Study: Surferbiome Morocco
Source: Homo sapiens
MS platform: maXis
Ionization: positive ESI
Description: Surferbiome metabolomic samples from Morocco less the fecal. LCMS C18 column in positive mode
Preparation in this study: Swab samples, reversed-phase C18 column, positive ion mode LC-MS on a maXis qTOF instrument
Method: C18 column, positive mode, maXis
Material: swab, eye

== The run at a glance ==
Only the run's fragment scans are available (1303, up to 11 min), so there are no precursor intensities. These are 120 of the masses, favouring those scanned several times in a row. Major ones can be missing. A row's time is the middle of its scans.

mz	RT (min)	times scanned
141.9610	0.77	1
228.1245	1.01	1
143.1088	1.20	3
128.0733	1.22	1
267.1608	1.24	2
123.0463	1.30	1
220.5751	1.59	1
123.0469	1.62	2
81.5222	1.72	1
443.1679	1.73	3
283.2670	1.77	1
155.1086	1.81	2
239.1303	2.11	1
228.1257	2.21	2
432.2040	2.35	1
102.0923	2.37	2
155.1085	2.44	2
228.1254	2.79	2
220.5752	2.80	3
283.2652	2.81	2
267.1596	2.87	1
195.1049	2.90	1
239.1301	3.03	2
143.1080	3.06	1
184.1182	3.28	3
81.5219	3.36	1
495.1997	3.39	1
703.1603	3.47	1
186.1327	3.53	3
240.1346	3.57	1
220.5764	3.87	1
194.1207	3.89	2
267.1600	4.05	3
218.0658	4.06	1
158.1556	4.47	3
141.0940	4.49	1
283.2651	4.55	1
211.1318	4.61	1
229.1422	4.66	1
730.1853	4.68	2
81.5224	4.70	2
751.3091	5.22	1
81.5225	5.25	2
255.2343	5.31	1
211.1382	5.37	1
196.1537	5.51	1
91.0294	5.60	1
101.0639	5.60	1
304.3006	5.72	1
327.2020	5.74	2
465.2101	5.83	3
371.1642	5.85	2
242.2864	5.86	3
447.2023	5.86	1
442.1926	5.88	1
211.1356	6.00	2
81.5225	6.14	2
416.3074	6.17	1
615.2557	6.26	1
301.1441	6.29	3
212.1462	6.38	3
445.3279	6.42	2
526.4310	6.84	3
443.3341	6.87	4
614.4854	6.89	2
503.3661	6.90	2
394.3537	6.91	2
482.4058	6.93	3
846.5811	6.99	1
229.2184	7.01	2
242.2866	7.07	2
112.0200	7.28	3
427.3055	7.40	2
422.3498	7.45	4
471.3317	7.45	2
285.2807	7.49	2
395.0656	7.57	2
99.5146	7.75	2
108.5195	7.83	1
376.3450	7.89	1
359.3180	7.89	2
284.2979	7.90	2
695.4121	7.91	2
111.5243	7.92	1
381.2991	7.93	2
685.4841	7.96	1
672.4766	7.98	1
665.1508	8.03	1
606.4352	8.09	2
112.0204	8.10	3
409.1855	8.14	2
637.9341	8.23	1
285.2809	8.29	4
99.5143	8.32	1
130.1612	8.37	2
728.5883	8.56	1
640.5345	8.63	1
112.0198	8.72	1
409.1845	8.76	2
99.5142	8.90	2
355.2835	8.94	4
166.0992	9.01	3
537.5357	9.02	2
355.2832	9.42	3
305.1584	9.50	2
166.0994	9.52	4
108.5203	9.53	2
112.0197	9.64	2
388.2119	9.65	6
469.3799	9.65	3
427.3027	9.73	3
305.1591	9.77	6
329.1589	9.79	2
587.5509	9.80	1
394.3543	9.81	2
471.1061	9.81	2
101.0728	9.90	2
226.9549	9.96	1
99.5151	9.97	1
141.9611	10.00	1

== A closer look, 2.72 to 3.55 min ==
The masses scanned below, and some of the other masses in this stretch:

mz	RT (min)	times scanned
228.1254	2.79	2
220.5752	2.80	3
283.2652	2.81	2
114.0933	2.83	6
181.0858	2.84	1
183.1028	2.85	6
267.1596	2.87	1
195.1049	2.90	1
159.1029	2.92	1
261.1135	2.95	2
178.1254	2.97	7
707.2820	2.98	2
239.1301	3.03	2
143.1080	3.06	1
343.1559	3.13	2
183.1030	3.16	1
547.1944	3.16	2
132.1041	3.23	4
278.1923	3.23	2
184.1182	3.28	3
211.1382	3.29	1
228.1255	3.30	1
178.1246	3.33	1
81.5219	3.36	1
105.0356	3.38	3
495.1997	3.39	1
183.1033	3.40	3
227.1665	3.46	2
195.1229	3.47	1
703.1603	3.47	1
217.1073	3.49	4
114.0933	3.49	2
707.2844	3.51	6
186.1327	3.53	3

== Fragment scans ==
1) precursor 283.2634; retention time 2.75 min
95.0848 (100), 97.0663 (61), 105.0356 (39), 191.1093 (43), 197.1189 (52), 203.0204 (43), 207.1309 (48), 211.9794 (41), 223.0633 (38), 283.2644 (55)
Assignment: Ion formula probably C18H35O2+. Much of the strong signal is not assigned to this ion.

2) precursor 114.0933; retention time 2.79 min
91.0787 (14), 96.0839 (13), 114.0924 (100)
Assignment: The ion is C6H12NO+. This scan alone may not settle the call.

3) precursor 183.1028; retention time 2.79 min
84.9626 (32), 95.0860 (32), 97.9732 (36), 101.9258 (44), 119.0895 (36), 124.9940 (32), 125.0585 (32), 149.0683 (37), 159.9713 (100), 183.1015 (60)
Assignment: Ion formula probably C10H15O3+. Much of the strong signal is not assigned to this ion.

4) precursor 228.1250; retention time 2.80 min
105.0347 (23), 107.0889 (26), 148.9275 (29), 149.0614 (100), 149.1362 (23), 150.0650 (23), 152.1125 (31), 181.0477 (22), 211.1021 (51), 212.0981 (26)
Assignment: Ion formula probably C11H18NO4+. Much of the strong signal is not assigned to this ion.

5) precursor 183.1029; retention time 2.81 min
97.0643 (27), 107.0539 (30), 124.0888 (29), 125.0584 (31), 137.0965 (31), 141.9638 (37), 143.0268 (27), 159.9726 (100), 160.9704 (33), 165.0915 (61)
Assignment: Ion C10H15O3+, likely [M+H]+ of C10H14O3; structure open. Much of the strong signal is not assigned to this ion.

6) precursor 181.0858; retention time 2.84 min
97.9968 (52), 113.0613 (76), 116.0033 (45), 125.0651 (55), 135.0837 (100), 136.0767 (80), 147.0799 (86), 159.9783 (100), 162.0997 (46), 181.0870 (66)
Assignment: Ion formula probably C10H13O3+. Another ion of the same compound would help confirm this.

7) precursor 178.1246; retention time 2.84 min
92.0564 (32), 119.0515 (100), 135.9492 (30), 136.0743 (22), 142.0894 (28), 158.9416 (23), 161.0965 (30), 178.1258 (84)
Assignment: Ion formula probably C11H16NO+.

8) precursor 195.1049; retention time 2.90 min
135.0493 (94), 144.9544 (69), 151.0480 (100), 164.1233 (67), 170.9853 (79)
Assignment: Ion formula probably C11H15O3+. This scan alone may not settle the call.

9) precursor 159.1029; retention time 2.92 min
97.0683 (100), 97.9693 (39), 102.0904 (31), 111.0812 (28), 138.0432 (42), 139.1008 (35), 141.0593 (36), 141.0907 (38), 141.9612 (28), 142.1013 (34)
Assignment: Ion formula probably C8H15O3+. Much of the strong signal is not assigned to this ion.

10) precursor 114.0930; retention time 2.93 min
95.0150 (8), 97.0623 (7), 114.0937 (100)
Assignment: Ion formula probably C6H12NO+. This scan alone may not settle the call.

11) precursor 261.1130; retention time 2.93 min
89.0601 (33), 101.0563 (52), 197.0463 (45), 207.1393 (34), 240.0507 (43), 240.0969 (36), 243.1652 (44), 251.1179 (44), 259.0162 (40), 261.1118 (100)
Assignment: Ion formula probably C13H18NaO4+. Another ion of the same compound would help confirm this. Much of the strong signal is not assigned to this ion.

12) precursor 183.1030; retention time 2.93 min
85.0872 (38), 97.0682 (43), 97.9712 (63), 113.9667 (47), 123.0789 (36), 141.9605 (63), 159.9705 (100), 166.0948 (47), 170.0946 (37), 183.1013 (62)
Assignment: Ion formula probably C10H15O3+. This scan alone may not settle the call. Much of the strong signal is not assigned to this ion.

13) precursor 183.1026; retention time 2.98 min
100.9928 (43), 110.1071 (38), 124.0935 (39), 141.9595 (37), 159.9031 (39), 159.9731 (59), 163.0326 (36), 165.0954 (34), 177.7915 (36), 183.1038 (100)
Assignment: Ion formula probably C10H15O3+. Much of the strong signal is not assigned to this ion.

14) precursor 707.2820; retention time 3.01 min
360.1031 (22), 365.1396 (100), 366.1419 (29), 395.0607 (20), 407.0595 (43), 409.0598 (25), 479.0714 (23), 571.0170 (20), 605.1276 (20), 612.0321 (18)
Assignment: Tentatively Di(propylene glycol) dibenzoate, CC(COCC(C)OC(=O)c1ccccc1)OC(=O)c1ccccc1 or a related isomer (C20H22O5, [2M+Na]+). Another ion of the same compound would help confirm this. Estimated probability 0.53.

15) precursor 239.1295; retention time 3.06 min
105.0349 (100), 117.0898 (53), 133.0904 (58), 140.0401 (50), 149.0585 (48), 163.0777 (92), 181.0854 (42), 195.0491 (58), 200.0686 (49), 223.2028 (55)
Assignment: Ion formula probably C13H19O4+. This scan alone may not settle the call. Much of the strong signal is not assigned to this ion.

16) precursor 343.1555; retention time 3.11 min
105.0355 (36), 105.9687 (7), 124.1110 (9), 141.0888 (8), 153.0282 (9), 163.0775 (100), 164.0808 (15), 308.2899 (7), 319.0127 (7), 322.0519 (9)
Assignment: Tentatively Di(propylene glycol) dibenzoate, CC(COCC(C)OC(=O)c1ccccc1)OC(=O)c1ccccc1 or a related isomer (C20H22O5, [M+H]+). This scan alone may not settle the call. Estimated probability 0.69.
Peaks:
m/z 163.0775 C10H11O2+
m/z 105.0355 C7H5O+
Possible structures for C20H22O5 [M+H]+ (probability):
Di(propylene glycol) dibenzoate, CC(COCC(C)OC(=O)c1ccccc1)OC(=O)c1ccccc1 39%
2-(2-benzoyloxypropoxy)propyl benzoate, CC(COC(=O)c1ccccc1)OCC(C)OC(=O)c1ccccc1 5%
3-(3-benzoyloxypropoxy)propyl benzoate, O=C(OCCCOCCCOC(=O)c1ccccc1)c1ccccc1 5%
other 51%

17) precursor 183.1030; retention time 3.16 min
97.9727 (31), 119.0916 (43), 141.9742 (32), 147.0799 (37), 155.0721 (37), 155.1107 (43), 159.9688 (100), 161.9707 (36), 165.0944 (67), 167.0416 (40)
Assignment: Ion formula probably C10H15O3+. This scan alone may not settle the call. Much of the strong signal is not assigned to this ion.

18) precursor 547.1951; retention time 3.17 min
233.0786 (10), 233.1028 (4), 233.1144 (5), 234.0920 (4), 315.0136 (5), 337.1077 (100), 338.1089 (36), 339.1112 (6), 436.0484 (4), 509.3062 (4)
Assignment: Candidate ion formulas, none certain: C26H31N2O11+, score 0.09.

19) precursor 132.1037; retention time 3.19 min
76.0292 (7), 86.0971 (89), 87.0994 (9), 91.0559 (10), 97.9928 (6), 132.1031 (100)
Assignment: Ion C6H14NO2+, likely [M+H]+ of C6H13NO2; structure open. Estimated probability 0.94. Likely class: Carboxylic acids and derivatives.
Peaks:
m/z 132.1031 precursor
m/z 86.0971 C5H12N+ (CH2O2 lost)
Possible structures for C6H13NO2 [M+H]+ (probability):
Leucine, CC(C)CC(N)C(=O)O 26%
other 74%

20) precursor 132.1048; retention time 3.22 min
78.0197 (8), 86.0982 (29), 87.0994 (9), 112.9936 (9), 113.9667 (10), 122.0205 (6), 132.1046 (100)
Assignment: Losses from the precursor: CH2O2 to 86.0982. Small ions: 86.0982 C5H12N+. Commonly read as 86.0982 (leucine or isoleucine immonium), though other structures fit.

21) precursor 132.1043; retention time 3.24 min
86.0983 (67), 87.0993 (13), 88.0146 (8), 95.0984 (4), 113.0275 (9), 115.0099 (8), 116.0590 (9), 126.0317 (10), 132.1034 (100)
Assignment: Ion C6H14NO2+, likely [M+H]+ of C6H13NO2; structure open. Estimated probability 0.87. Likely class: Carboxylic acids and derivatives. This scan alone may not settle the call.
Peaks:
m/z 132.1034 precursor
m/z 86.0983 C5H12N+ (CH2O2 lost)
Possible structures for C6H13NO2 [M+H]+ (probability):
Leucine, CC(C)CC(N)C(=O)O 21%
other 79%

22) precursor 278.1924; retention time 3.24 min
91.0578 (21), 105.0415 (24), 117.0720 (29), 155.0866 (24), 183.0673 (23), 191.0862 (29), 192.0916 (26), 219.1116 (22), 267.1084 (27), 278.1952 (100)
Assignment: Ion formula probably C20H24N+. Much of the strong signal is not assigned to this ion.

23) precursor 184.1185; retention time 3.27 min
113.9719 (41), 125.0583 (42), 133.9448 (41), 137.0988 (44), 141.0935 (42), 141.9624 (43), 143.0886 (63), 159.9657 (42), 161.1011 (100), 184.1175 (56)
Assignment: No confident match or formula.

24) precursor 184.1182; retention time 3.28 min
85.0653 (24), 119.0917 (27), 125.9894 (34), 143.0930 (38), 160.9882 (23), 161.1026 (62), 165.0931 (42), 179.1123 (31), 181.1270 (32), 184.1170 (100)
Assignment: Unknown.

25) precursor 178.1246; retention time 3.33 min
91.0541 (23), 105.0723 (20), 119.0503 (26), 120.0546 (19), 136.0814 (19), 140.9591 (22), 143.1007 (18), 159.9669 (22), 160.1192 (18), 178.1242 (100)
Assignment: Ion formula probably C11H16NO+.

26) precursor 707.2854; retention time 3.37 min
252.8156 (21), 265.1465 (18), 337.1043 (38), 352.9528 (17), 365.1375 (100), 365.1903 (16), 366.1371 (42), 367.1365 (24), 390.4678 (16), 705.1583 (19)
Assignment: Tentatively Di(propylene glycol) dibenzoate, CC(COCC(C)OC(=O)c1ccccc1)OC(=O)c1ccccc1 or a related isomer (C20H22O5, [2M+Na]+). Another ion of the same compound would help confirm this. Estimated probability 0.53.
Peaks:
m/z 265.1465 C15H21O4+

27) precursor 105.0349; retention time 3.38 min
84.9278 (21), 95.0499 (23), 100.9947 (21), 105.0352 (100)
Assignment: Ion formula probably C7H5O+. Possibly formed in the source.

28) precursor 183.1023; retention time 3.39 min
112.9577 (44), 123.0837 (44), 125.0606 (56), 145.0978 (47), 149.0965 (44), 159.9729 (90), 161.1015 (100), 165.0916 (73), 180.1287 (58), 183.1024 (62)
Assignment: Ion formula probably C10H15O3+. Much of the strong signal is not assigned to this ion.

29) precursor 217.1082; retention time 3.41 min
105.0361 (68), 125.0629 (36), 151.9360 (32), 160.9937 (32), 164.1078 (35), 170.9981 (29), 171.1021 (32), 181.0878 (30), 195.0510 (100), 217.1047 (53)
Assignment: Losses from the precursor: 2 H2O to 181.0878, CH2O2 to 171.1021.

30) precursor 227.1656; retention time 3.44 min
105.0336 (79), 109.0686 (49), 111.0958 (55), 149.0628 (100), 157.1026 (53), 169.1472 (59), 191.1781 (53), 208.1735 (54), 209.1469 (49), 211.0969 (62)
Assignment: Ion formula probably C13H23O3+. This scan alone may not settle the call. Much of the strong signal is not assigned to this ion.

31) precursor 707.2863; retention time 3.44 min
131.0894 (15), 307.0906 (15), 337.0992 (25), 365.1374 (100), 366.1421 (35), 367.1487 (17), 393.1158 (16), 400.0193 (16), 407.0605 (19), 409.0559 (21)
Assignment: Tentatively Di(propylene glycol) dibenzoate, CC(COCC(C)OC(=O)c1ccccc1)OC(=O)c1ccccc1 or a related isomer (C20H22O5, [2M+Na]+). Another ion of the same compound would help confirm this. Estimated probability 0.55.

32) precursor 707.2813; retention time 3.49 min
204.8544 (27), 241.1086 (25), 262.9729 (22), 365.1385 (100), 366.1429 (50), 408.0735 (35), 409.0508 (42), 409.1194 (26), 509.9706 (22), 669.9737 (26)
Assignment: Ion formula probably C40H44NaO10+. Another ion of the same compound would help confirm this.

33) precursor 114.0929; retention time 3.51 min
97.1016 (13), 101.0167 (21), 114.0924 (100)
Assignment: Ion formula probably C6H12NO+. Another ion of the same compound would help confirm this.

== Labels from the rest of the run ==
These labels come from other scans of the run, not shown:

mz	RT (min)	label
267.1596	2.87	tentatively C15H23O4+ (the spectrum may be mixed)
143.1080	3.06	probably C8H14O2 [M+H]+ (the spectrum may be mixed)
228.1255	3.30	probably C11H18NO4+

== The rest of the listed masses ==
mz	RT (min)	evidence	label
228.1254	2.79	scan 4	tentatively C11H18NO4+ (the spectrum may be mixed)
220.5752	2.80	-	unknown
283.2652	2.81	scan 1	tentatively C18H35O2+ (the spectrum may be mixed)
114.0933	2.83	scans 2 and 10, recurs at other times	probably C6H12NO+ (perhaps background, or a peak's tail)
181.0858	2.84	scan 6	tentatively C10H13O3+
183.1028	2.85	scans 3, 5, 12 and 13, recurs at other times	probably C10H14O3 [M+H]+ (the spectrum may be mixed) (perhaps background, or a peak's tail)
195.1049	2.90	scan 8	tentatively C11H15O3+
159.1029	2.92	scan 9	tentatively C8H15O3+ (the spectrum may be mixed)
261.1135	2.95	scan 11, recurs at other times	tentatively C13H18NaO4+ (the spectrum may be mixed) (perhaps background, or a peak's tail)
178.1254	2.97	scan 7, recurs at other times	tentatively C11H16NO+ (perhaps background, or a peak's tail)
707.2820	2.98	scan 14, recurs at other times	tentatively Di(propylene glycol) dibenzoate or an isomer, C20H22O5 [2M+Na]+, usually a lab contaminant (perhaps background, or a peak's tail)
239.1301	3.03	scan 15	tentatively C13H19O4+ (the spectrum may be mixed)
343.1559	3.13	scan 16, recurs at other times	tentatively Di(propylene glycol) dibenzoate or an isomer, C20H22O5 [M+H]+, usually a lab contaminant (perhaps background, or a peak's tail)
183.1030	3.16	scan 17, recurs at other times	tentatively C10H15O3+ (the spectrum may be mixed) (perhaps background, or a peak's tail)
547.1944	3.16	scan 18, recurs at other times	unknown (perhaps background, or a peak's tail)
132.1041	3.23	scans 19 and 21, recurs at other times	probably C6H13NO2 [M+H]+ (perhaps background, or a peak's tail)
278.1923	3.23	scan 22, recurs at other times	tentatively C20H24N+ (the spectrum may be mixed) (perhaps background, or a peak's tail)
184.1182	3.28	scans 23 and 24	unknown
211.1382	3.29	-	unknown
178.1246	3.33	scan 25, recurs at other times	tentatively C11H16NO+ (perhaps background, or a peak's tail)
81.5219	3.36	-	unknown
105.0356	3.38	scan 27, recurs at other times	tentatively C7H5O+ (perhaps background, or a peak's tail)
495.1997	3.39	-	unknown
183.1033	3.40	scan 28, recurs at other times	tentatively C10H15O3+ (the spectrum may be mixed) (perhaps background, or a peak's tail)
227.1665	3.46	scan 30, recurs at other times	tentatively C13H23O3+ (the spectrum may be mixed) (perhaps background, or a peak's tail)
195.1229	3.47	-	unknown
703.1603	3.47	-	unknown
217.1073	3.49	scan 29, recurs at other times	unknown (perhaps background, or a peak's tail)
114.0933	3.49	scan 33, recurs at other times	tentatively C6H12NO+ (perhaps background, or a peak's tail)
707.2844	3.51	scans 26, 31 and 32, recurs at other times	tentatively Di(propylene glycol) dibenzoate or an isomer, C20H22O5 [2M+Na]+, usually a lab contaminant (perhaps background, or a peak's tail)
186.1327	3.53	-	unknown